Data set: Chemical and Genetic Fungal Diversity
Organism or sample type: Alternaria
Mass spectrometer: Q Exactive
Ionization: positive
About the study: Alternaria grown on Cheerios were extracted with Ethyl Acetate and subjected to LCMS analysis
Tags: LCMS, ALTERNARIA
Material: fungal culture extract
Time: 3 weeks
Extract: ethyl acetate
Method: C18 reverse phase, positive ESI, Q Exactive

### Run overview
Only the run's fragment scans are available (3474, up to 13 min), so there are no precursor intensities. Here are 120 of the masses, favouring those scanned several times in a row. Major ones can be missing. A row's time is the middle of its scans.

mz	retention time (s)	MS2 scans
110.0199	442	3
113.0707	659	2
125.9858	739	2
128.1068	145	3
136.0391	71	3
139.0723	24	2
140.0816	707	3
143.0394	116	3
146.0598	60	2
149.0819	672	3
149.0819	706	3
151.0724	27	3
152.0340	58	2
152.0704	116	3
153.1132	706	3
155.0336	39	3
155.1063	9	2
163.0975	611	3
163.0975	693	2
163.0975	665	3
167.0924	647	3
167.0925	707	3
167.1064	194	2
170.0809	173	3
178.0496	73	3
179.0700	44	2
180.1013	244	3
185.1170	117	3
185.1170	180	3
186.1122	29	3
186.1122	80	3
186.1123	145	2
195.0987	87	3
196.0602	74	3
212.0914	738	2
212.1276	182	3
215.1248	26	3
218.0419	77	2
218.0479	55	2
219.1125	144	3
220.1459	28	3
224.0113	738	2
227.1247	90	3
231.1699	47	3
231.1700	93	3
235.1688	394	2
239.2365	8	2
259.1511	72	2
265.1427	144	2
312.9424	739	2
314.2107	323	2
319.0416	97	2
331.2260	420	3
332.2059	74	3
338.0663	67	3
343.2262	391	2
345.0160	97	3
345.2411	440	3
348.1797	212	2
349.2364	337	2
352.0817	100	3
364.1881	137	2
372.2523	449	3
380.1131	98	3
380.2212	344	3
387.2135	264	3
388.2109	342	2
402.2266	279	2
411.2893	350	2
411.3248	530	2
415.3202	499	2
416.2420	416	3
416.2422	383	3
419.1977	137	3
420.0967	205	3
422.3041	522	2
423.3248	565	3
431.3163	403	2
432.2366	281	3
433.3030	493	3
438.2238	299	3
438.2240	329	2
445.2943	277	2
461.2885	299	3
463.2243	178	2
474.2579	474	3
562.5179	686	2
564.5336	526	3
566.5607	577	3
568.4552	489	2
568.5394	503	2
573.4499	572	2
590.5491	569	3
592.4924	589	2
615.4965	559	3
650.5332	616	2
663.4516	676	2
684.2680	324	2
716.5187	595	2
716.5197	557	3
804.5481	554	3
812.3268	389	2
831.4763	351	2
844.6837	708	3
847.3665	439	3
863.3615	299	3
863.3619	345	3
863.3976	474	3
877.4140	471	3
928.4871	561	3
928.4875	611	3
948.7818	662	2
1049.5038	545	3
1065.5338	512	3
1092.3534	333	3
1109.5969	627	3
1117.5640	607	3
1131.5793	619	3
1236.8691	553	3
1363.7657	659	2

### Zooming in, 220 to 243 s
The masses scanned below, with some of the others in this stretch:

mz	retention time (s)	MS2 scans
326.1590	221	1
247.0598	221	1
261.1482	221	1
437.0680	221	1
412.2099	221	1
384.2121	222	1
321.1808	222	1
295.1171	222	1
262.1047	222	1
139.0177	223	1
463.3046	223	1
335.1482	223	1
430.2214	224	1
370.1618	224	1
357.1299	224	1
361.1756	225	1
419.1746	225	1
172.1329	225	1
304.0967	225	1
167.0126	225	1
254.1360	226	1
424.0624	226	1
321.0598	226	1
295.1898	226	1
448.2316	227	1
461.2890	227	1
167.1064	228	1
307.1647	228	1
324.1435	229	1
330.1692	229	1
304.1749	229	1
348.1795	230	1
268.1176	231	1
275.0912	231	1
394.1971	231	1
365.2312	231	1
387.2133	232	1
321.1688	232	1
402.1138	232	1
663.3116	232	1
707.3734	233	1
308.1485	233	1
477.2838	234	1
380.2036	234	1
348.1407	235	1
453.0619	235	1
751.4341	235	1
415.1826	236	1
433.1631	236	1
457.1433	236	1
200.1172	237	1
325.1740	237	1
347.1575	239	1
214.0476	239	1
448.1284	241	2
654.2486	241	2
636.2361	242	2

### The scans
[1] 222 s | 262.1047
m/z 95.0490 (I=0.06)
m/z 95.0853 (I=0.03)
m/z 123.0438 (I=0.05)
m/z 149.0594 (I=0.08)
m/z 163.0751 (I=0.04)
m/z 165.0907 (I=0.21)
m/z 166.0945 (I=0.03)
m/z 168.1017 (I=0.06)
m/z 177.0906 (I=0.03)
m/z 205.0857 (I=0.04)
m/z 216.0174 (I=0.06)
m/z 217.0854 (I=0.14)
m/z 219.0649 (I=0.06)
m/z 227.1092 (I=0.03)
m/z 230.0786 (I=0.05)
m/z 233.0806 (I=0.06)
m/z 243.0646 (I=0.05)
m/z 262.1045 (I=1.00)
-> Ion formula probably C12H17NNaO4+. This scan alone may not settle the call.
Annotated peaks: m/z 262.1045 precursor | m/z 230.0786 C11H13NNaO3+ (CH4O lost) | m/z 205.0857 C12H13O3+ | m/z 177.0906 C11H13O2+ (CH4NNaO2 lost) | m/z 168.1017 C9H14NO2+ (C3H3NaO2 lost) | m/z 165.0907 C10H13O2+ (C2H4NNaO2 lost) | m/z 163.0751 C10H11O2+ (C2H6NNaO2 lost) | m/z 149.0594 C9H9O2+ (C3H8NNaO2 lost) | m/z 123.0438 C7H7O2+ (C5H10NNaO2 lost) | m/z 95.0853 C7H11+ (C5H6NNaO4 lost) | m/z 95.0490 C6H7O+ (C6H10NNaO3 lost)
Possible structures for C12H17NO4 [M+Na]+ (probability): Dihydroisoflavipucine, Cc1cc2c(c(=O)[nH]1)OC(C(O)CC(C)C)O2: 12% | something else: 88%

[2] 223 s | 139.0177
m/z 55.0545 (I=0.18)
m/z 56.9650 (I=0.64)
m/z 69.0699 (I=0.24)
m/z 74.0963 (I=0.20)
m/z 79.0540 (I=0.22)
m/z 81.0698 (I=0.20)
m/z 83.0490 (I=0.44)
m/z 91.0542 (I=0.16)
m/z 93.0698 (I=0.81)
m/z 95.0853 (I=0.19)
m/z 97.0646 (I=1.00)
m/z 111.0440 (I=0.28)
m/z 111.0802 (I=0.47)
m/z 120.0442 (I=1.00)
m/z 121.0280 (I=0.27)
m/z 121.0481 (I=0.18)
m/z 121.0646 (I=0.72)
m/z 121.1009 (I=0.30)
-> Small ions: 55.0545 C4H7+.

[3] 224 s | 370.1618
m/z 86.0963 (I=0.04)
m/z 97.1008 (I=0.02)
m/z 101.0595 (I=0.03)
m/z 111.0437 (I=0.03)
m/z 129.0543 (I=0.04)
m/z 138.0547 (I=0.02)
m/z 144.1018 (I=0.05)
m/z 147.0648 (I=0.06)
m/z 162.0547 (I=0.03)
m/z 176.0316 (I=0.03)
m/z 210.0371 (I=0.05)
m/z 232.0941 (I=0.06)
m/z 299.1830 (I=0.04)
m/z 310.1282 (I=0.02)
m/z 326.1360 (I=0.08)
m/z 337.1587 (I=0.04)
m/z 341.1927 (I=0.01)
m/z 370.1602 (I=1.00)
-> Likely formula C19H25NO5 ([M+Na]+, ion C19H25NNaO5+). This scan alone may not settle the call.
Annotated peaks: m/z 370.1602 precursor | m/z 326.1360 C17H21NNaO4+ (C2H4O lost) | m/z 232.0941 C11H15NNaO3+ (C8H10O2 lost) | m/z 210.0371 C7H9NNaO5+ (C12H16 lost) | m/z 176.0316 C7H7NNaO3+ (C12H18O2 lost) | m/z 162.0547 C9H8NO2+ | m/z 147.0648 C6H11O4+ | m/z 144.1018 C7H14NO2+ | m/z 138.0547 C7H8NO2+ | m/z 129.0543 C6H9O3+ | m/z 111.0437 C6H7O2+ | m/z 101.0595 C5H9O2+ | m/z 97.1008 C7H13+ | m/z 86.0963 C5H12N+

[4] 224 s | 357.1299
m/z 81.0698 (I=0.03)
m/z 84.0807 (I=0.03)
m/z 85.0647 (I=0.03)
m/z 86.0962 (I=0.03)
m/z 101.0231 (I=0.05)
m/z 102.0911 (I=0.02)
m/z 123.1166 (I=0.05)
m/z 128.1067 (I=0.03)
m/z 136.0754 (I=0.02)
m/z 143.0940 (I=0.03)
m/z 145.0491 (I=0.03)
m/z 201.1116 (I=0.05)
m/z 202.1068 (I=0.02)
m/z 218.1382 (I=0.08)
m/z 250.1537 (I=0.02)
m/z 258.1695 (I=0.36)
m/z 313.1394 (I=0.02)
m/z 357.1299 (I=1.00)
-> Likely formula C18H22O6 ([M+Na]+, ion C18H22NaO6+).

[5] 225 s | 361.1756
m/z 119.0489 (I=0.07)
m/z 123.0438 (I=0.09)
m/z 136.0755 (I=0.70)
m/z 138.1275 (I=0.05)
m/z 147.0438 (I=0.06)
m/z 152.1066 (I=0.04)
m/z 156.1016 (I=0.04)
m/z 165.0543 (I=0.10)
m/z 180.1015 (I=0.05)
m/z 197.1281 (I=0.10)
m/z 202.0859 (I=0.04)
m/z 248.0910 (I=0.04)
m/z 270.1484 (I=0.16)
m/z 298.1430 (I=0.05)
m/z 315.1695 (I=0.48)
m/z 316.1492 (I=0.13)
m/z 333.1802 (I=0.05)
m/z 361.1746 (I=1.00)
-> Ion formula probably C19H25N2O5+.
Annotated peaks: m/z 361.1746 precursor | m/z 333.1802 C18H25N2O4+ (CO lost) | m/z 315.1695 C18H23N2O3+ (CH2O2 lost) | m/z 298.1430 C18H20NO3+ (CH5NO2 lost) | m/z 270.1484 C17H20NO2+ (C2H5NO3 lost) | m/z 248.0910 C13H14NO4+ (C6H11NO lost) | m/z 202.0859 C12H12NO2+ (C7H13NO3 lost) | m/z 197.1281 C10H17N2O2+ (C9H8O3 lost) | m/z 180.1015 C10H14NO2+ (C9H11NO3 lost) | m/z 165.0543 C9H9O3+ (C10H16N2O2 lost) | m/z 156.1016 C8H14NO2+ | m/z 152.1066 C9H14NO+ | m/z 147.0438 C9H7O2+ | m/z 138.1275 C9H16N+ | m/z 136.0755 C8H10NO+ | m/z 123.0438 C7H7O2+ | m/z 119.0489 C8H7O+

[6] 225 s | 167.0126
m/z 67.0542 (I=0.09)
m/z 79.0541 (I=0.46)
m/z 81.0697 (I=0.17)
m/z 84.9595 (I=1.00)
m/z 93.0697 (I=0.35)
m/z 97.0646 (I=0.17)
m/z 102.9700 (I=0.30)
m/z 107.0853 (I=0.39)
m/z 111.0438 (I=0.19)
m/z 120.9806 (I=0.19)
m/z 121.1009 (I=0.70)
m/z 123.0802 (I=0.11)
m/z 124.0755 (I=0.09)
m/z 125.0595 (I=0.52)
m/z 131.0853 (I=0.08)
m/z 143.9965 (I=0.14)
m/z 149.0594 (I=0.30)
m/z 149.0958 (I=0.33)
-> Likely inorganic or metal-containing ion. This scan alone may not settle the call.

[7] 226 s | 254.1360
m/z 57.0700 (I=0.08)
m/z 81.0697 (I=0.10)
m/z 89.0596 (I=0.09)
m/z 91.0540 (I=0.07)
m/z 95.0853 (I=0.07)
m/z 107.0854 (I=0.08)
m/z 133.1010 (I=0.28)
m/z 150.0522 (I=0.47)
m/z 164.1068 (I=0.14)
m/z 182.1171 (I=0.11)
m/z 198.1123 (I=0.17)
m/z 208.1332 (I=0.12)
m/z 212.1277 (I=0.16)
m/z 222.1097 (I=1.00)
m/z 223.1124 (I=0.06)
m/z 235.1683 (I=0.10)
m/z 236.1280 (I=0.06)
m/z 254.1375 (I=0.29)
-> Ion formula probably C13H20NO4+.

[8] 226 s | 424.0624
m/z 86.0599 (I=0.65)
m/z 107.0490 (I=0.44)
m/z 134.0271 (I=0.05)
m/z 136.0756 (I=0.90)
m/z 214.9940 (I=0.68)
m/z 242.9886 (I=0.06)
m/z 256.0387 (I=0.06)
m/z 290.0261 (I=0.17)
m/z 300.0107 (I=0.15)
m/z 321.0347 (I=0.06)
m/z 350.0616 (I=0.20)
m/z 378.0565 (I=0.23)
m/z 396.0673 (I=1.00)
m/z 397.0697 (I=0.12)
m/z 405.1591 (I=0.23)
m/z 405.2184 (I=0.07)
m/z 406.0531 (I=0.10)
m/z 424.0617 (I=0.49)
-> Likely formula C17H17N3O6S2 ([M+H]+, ion C17H18N3O6S2+).
Annotated peaks: m/z 424.0617 precursor | m/z 406.0531 C17H16N3O5S2+ (H2O lost) | m/z 396.0673 C16H18N3O5S2+ (CO lost) | m/z 378.0565 C16H16N3O4S2+ (CH2O2 lost) | m/z 350.0616 C15H16N3O3S2+ (C2H2O3 lost) | m/z 321.0347 C14H13N2O3S2+ (C3H5NO3 lost) | m/z 300.0107 C10H10N3O4S2+ (C7H8O2 lost) | m/z 290.0261 C9H12N3O4S2+ (C8H6O2 lost) | m/z 256.0387 C9H10N3O4S+ (C8H8O2S lost) | m/z 136.0756 C8H10NO+ | m/z 134.0271 C4H8NO2S+ | m/z 107.0490 C7H7O+ | m/z 86.0599 C4H8NO+

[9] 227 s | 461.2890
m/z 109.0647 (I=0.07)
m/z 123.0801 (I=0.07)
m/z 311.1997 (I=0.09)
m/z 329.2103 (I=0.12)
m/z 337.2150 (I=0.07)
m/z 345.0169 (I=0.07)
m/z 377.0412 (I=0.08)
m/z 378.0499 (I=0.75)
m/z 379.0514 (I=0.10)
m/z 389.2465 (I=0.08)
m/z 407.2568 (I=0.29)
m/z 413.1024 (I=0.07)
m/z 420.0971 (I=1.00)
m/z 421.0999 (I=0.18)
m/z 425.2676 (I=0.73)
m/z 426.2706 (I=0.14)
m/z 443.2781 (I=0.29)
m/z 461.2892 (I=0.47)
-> Likely formula C27H40O6 ([M+H]+, ion C27H41O6+). Much of the strong signal is not assigned to this ion.

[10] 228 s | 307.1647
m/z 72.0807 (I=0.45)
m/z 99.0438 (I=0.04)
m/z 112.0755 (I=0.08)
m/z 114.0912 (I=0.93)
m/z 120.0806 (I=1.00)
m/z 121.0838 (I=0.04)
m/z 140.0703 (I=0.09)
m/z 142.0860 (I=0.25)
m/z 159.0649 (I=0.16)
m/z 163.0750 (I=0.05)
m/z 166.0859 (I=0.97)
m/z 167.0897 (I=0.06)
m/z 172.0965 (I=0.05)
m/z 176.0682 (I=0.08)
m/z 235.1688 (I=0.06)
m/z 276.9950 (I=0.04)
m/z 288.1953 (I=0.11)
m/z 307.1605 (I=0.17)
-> [M+H]+ of C16H22N2O4; a weak lead is Acetyl-valyl-phenylalanine, CC(=O)NC(C(=O)NC(Cc1ccccc1)C(=O)O)C(C)C or something close to it.
Annotated peaks: m/z 235.1688 C15H23O2+ (CN2O2 lost) | m/z 172.0965 C8H14NO3+ (C8H9NO lost) | m/z 166.0859 C9H12NO2+ (C7H11NO2 lost) | m/z 163.0750 C10H11O2+ (C6H12N2O2 lost) | m/z 159.0649 C7H11O4+ (C9H12N2 lost) | m/z 142.0860 C7H12NO2+ (C9H11NO2 lost) | m/z 140.0703 C7H10NO2+ (C9H13NO2 lost) | m/z 120.0806 C8H10N+ (C8H13NO4 lost) | m/z 114.0912 C6H12NO+ (C10H11NO3 lost) | m/z 112.0755 C6H10NO+ (C10H13NO3 lost) | m/z 72.0807 C4H10N+

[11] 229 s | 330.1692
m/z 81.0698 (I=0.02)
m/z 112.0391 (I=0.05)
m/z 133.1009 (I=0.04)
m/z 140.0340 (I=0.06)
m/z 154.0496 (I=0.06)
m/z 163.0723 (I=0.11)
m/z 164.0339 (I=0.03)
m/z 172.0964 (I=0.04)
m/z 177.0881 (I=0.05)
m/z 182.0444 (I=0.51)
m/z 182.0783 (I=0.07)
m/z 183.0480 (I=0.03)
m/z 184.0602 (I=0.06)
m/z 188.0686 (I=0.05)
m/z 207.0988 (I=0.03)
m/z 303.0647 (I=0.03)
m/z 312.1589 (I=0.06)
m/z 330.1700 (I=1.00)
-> Ion formula probably C19H24NO4+.
Annotated peaks: m/z 330.1700 precursor | m/z 312.1589 C19H22NO3+ (H2O lost) | m/z 184.0602 C8H10NO4+ (C11H14 lost) | m/z 182.0444 C8H8NO4+ (C11H16 lost) | m/z 172.0964 C8H14NO3+ (C11H10O lost) | m/z 164.0339 C8H6NO3+ (C11H18O lost) | m/z 154.0496 C7H8NO3+ (C12H16O lost) | m/z 140.0340 C6H6NO3+ (C13H18O lost) | m/z 133.1009 C10H13+ (C9H11NO4 lost) | m/z 112.0391 C5H6NO2+ | m/z 81.0698 C6H9+

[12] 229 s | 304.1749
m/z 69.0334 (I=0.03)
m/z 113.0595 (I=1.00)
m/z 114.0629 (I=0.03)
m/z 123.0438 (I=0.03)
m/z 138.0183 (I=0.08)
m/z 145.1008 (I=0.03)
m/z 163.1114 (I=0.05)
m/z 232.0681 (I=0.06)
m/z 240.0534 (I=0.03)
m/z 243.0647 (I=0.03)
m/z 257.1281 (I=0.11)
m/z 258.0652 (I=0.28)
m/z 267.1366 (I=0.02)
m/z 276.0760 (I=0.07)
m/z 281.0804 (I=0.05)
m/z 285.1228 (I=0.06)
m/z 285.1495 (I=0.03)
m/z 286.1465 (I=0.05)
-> Ion formula probably C14H26NO6+. Class: Carboxylic acids and derivatives.
Annotated peaks: m/z 163.1114 C11H15O+ | m/z 138.0183 C6H4NO3+ | m/z 113.0595 C6H9O2+ (C8H17NO4 lost)

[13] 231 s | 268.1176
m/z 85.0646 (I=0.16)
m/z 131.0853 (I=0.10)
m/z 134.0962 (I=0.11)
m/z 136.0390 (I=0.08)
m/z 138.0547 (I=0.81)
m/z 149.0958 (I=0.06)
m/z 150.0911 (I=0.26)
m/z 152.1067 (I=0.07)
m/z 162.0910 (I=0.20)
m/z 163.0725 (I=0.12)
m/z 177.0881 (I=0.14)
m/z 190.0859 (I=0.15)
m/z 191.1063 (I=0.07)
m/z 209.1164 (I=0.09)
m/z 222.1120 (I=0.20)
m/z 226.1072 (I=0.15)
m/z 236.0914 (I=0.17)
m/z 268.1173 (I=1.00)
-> Ion formula probably C13H18NO5+.
Annotated peaks: m/z 268.1173 precursor | m/z 236.0914 C12H14NO4+ (CH4O lost) | m/z 226.1072 C11H16NO4+ (C2H2O lost) | m/z 222.1120 C12H16NO3+ (CH2O2 lost) | m/z 209.1164 C12H17O3+ (CHNO2 lost) | m/z 191.1063 C12H15O2+ (CH3NO3 lost) | m/z 190.0859 C11H12NO2+ (C2H6O3 lost) | m/z 162.0910 C10H12NO+ (C3H6O4 lost) | m/z 152.1067 C9H14NO+ (C4H4O4 lost) | m/z 150.0911 C9H12NO+ (C4H6O4 lost) | m/z 149.0958 C10H13O+ (C3H5NO4 lost) | m/z 138.0547 C7H8NO2+ (C6H10O3 lost) | m/z 136.0390 C7H6NO2+ (C6H12O3 lost) | m/z 134.0962 C9H12N+ (C4H6O5 lost) | m/z 131.0853 C10H11+ (C3H7NO5 lost) | m/z 85.0646 C5H9O+ (C8H9NO4 lost)

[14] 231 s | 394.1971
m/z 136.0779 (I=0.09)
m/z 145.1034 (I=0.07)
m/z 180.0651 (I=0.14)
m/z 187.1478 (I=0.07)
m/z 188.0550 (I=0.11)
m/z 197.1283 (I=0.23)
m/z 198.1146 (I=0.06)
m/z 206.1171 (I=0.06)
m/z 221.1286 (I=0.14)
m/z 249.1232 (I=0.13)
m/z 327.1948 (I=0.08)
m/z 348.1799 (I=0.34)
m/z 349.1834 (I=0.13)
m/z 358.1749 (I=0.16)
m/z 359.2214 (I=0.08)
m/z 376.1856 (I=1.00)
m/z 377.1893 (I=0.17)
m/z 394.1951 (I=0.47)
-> Ion formula probably C19H28N3O6+.
Annotated peaks: m/z 394.1951 precursor | m/z 376.1856 C19H26N3O5+ (H2O lost) | m/z 358.1749 C19H24N3O4+ (2 H2O lost) | m/z 249.1232 C13H17N2O3+ (C6H11NO3 lost) | m/z 221.1286 C12H17N2O2+ (C7H11NO4 lost) | m/z 206.1171 C12H16NO2+ (C7H12N2O4 lost) | m/z 197.1283 C10H17N2O2+ (C9H11NO4 lost) | m/z 188.0550 C7H10NO5+ | m/z 187.1478 C14H19+ | m/z 180.0651 C9H10NO3+

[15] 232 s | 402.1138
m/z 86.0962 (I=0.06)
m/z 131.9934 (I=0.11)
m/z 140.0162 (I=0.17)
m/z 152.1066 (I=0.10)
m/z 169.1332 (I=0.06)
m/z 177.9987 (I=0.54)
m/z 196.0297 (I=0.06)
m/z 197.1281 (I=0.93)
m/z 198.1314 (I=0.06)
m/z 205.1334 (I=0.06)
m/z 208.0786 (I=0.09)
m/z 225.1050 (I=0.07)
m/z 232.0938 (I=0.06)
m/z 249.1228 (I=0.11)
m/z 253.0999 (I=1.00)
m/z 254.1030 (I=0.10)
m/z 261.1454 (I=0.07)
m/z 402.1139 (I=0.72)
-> Tentative formulas, best first: C16H24N3O5S2+, score 0.63. The first would be C16H23N3O5S2 as [M+H]+. Under C16H24N3O5S2+: fragments: 253.0999 C12H17N2O2S+, 249.1228 C13H17N2O3+, 232.0938 C9H18N3S2+, 225.1050 C11H17N2OS+, 208.0786 C11H14NOS+, 205.1334 C12H17N2O+, 197.1281 C10H17N2O2+, 177.9987 C5H8NO2S2+, 169.1332 C9H17N2O+, 152.1066 C9H14NO+, 140.0162 C6H6NOS+, 86.0962 C5H12N+.

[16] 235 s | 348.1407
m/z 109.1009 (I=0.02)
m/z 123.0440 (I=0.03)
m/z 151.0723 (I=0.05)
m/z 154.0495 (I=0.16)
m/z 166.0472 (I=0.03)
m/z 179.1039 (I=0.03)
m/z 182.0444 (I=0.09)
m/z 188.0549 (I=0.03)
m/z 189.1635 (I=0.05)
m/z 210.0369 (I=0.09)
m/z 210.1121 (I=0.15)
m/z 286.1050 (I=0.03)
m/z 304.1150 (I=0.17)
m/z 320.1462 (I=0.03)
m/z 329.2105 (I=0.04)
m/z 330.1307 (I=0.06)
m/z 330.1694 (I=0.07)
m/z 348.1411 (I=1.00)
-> Likely formula C16H23NO6 ([M+Na]+, ion C16H23NNaO6+).
Annotated peaks: m/z 348.1411 precursor | m/z 330.1307 C16H21NNaO5+ (H2O lost) | m/z 320.1462 C15H23NNaO5+ (CO lost) | m/z 304.1150 C14H19NNaO5+ (C2H4O lost) | m/z 286.1050 C14H17NNaO4+ (C2H6O2 lost) | m/z 210.1121 C11H16NO3+ (C5H7NaO3 lost) | m/z 210.0369 C7H9NNaO5+ (C9H14O lost) | m/z 189.1635 C14H21+ (C2H2NNaO6 lost) | m/z 188.0549 C7H10NO5+ (C9H13NaO lost) | m/z 182.0444 C8H8NO4+ (C8H15NaO2 lost) | m/z 179.1039 C9H16NaO2+ (C7H7NO4 lost) | m/z 166.0472 C6H9NNaO3+ (C10H14O3 lost) | m/z 154.0495 C7H8NO3+ (C9H15NaO3 lost) | m/z 151.0723 C7H12NaO2+ (C9H11NO4 lost) | m/z 123.0440 C7H7O2+ | m/z 109.1009 C8H13+

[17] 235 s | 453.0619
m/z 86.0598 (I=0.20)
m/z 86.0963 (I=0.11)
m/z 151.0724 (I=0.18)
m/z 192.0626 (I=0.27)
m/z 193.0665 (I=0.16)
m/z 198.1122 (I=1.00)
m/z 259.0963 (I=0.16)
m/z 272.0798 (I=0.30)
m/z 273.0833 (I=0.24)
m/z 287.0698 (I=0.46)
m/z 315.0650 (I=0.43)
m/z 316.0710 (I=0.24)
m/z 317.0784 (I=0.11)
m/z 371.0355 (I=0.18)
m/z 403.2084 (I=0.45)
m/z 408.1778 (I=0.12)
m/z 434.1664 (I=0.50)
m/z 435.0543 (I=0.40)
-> Small ions: 86.0963 C5H12N+, 86.0598 C4H8NO+.

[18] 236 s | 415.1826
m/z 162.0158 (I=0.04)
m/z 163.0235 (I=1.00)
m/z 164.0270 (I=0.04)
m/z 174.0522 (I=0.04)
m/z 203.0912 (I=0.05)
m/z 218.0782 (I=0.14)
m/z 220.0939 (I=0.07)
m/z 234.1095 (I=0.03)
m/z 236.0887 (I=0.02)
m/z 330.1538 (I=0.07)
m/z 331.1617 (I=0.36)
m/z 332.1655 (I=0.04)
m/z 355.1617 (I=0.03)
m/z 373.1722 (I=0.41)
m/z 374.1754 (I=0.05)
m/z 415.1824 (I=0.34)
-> Ion formula probably C20H28N2NaO6+. Another ion of the same compound would help confirm this.
Annotated peaks: m/z 415.1824 precursor | m/z 373.1722 C18H26N2NaO5+ (C2H2O lost) | m/z 331.1617 C16H24N2NaO4+ (C4H4O2 lost) | m/z 220.0939 C10H15NNaO3+ (C10H13NO3 lost) | m/z 218.0782 C10H13NNaO3+ (C10H15NO3 lost) | m/z 203.0912 C9H15O5+ | m/z 174.0522 C8H9NNaO2+ | m/z 163.0235 C5H7O6+

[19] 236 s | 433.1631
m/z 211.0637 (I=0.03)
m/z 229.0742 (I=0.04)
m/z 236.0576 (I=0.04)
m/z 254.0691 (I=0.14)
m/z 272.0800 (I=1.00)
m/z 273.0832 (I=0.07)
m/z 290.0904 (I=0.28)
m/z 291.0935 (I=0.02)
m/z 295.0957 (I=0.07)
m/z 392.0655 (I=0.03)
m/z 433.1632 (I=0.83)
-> Tentative formulas, best first: C18H29N2O8S+, score 0.53. Under C18H29N2O8S+: assigned product ions: 295.0957 C10H19N2O6S+, 290.0904 C8H20NO8S+, 272.0800 C8H18NO7S+, 254.0691 C8H16NO6S+, 229.0742 C7H17O6S+.

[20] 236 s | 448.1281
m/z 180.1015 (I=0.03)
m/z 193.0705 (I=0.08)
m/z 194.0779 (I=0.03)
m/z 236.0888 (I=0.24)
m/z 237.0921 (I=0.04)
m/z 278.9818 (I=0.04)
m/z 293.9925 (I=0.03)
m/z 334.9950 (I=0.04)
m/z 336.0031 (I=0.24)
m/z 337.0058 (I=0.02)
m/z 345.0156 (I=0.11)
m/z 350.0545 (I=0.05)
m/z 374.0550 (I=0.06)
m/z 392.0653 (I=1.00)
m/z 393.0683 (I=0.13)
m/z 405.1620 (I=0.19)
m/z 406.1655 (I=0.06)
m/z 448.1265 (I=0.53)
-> Precursor loses C4H8 to 392.0653. Tentative formulas, best first: C18H28NO8P2+, score 0.18.

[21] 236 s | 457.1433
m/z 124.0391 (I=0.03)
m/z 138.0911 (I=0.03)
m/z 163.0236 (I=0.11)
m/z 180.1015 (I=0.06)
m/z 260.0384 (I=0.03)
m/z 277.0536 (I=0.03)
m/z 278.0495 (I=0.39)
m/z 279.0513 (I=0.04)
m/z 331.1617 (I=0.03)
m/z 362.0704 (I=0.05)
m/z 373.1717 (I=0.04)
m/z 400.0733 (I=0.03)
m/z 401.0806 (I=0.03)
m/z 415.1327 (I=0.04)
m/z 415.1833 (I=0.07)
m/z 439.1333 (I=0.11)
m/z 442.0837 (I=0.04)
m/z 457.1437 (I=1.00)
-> Precursor loses H2O to 439.1333. Tentative formulas, best first: C19H25N2O11+, score 0.61. The first would be C19H24N2O11 as [M+H]+. Under C19H25N2O11+: fragments: 439.1333 C19H23N2O10+, 415.1327 C17H23N2O10+, 401.0806 C15H17N2O11+, 362.0704 C13H16NO11+, 278.0495 C9H12NO9+, 180.1015 C10H14NO2+, 163.0236 C5H7O6+, 138.0911 C8H12NO+, 124.0391 C6H6NO2+.

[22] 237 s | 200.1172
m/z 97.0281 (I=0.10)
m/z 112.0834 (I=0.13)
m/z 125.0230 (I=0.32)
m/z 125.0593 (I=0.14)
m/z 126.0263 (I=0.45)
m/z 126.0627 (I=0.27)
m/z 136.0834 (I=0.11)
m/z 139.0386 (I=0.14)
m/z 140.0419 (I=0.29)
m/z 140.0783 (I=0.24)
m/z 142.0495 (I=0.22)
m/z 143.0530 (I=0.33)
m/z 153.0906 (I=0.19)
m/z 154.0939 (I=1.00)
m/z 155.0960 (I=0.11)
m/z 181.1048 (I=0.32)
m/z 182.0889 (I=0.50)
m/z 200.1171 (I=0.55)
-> Small ions: 142.0495 C6H8NO3+, 125.0593 C7H9O2+.

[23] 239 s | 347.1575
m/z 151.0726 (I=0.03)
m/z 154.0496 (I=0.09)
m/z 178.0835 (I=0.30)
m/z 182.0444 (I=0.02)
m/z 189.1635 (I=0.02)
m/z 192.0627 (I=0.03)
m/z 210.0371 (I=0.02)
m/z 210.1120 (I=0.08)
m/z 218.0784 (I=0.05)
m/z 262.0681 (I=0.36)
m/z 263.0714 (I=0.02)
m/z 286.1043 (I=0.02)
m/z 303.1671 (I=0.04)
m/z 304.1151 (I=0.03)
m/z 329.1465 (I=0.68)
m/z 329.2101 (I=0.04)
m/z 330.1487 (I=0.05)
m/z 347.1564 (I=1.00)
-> Precursor loses H2O to 329.1465. Small ions: 154.0496 C7H8NO3+. Tentative formulas, best first: C16H24N2NaO5+, score 0.24.

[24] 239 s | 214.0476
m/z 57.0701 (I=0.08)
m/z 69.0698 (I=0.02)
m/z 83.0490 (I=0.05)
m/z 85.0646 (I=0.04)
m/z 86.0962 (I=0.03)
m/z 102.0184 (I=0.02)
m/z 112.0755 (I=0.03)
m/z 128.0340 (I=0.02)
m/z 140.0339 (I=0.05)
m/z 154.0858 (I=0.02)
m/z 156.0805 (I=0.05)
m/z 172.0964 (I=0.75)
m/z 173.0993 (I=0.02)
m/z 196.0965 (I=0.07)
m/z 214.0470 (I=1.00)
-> Small ions: 140.0339 C6H6NO3+, 83.0490 C5H7O+, 57.0701 C4H9+.

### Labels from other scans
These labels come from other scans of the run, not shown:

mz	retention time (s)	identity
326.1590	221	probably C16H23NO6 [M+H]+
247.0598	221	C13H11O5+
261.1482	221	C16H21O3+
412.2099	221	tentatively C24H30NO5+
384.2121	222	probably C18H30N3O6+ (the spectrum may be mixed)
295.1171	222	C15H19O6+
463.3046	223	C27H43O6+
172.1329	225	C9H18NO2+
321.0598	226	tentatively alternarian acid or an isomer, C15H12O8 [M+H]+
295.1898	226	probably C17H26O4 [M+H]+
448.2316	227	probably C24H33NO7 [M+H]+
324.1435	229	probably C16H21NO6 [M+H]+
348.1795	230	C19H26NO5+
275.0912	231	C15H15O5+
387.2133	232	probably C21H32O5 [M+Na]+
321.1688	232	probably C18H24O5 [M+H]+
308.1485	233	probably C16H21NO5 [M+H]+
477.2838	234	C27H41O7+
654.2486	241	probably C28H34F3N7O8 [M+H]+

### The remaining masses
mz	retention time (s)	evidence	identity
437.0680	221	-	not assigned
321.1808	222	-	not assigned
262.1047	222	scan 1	tentatively C12H17NNaO4+
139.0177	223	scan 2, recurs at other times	not assigned (perhaps background, or a peak's tail)
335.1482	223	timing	probably [M+H]+ of the molecule that gives 357.1299 (C18H22O6)
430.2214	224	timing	probably [M+H-H2O]+ of the molecule that gives 448.2316 (C24H33NO7)
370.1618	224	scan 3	probably C19H25NO5 [M+Na]+
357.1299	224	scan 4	probably C18H22O6 [M+Na]+
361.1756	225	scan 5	tentatively C19H25N2O5+
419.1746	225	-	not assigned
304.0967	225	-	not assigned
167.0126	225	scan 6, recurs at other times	probably an inorganic or metal-containing ion (perhaps background, or a peak's tail)
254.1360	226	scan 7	tentatively C13H20NO4+
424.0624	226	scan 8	probably C17H17N3O6S2 [M+H]+
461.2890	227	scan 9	probably C27H40O6 [M+H]+ (the spectrum may be mixed)
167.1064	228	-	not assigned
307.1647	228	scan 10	tentatively Acetyl-valyl-phenylalanine or an isomer, C16H22N2O4 [M+H]+
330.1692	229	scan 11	tentatively C19H24NO4+
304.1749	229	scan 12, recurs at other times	tentatively C14H26NO6+ (perhaps background, or a peak's tail)
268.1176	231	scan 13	tentatively C13H18NO5+
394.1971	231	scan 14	tentatively C19H28N3O6+
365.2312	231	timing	probably [M+H]+ of the molecule that gives 387.2133 (C21H32O5)
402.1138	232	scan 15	not assigned
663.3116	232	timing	probably [2M+Na]+ of the molecule that gives 321.1688 (C18H24O5)
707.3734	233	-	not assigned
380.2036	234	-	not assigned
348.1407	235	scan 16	probably C16H23NO6 [M+Na]+
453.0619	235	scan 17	not assigned
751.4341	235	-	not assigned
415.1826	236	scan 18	tentatively C20H28N2NaO6+
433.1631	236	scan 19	not assigned
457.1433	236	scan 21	not assigned
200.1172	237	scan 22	not assigned
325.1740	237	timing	probably [M+NH4]+ of the molecule that gives 308.1485 (C16H21NO5)
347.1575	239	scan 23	not assigned
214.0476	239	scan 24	not assigned
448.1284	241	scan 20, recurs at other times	not assigned (perhaps background, or a peak's tail)
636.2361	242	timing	probably [M+H-H2O]+ of the molecule that gives 654.2486 (C28H34F3N7O8)

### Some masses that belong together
- At 224 s, 2 masses probably come from one molecule, C18H22O6: 357.1299 [M+Na]+ and 335.1482 [M+H]+.
- At 227 s, 2 masses probably come from one molecule, C24H33NO7: 448.2316 [M+H]+ and 430.2214 [M+H-H2O]+.
- At 232 s, 2 masses probably come from one molecule, C21H32O5: 387.2133 [M+Na]+ and 365.2312 [M+H]+.
- At 232 s, 2 masses probably come from one molecule, C18H24O5: 321.1688 [M+H]+ and 663.3116 [2M+Na]+.
- At 233 s, 2 masses probably come from one molecule, C16H21NO5: 308.1485 [M+H]+ and 325.1740 [M+NH4]+.
- At 241 s, 2 masses probably come from one molecule, C28H34F3N7O8: 654.2486 [M+H]+ and 636.2361 [M+H-H2O]+.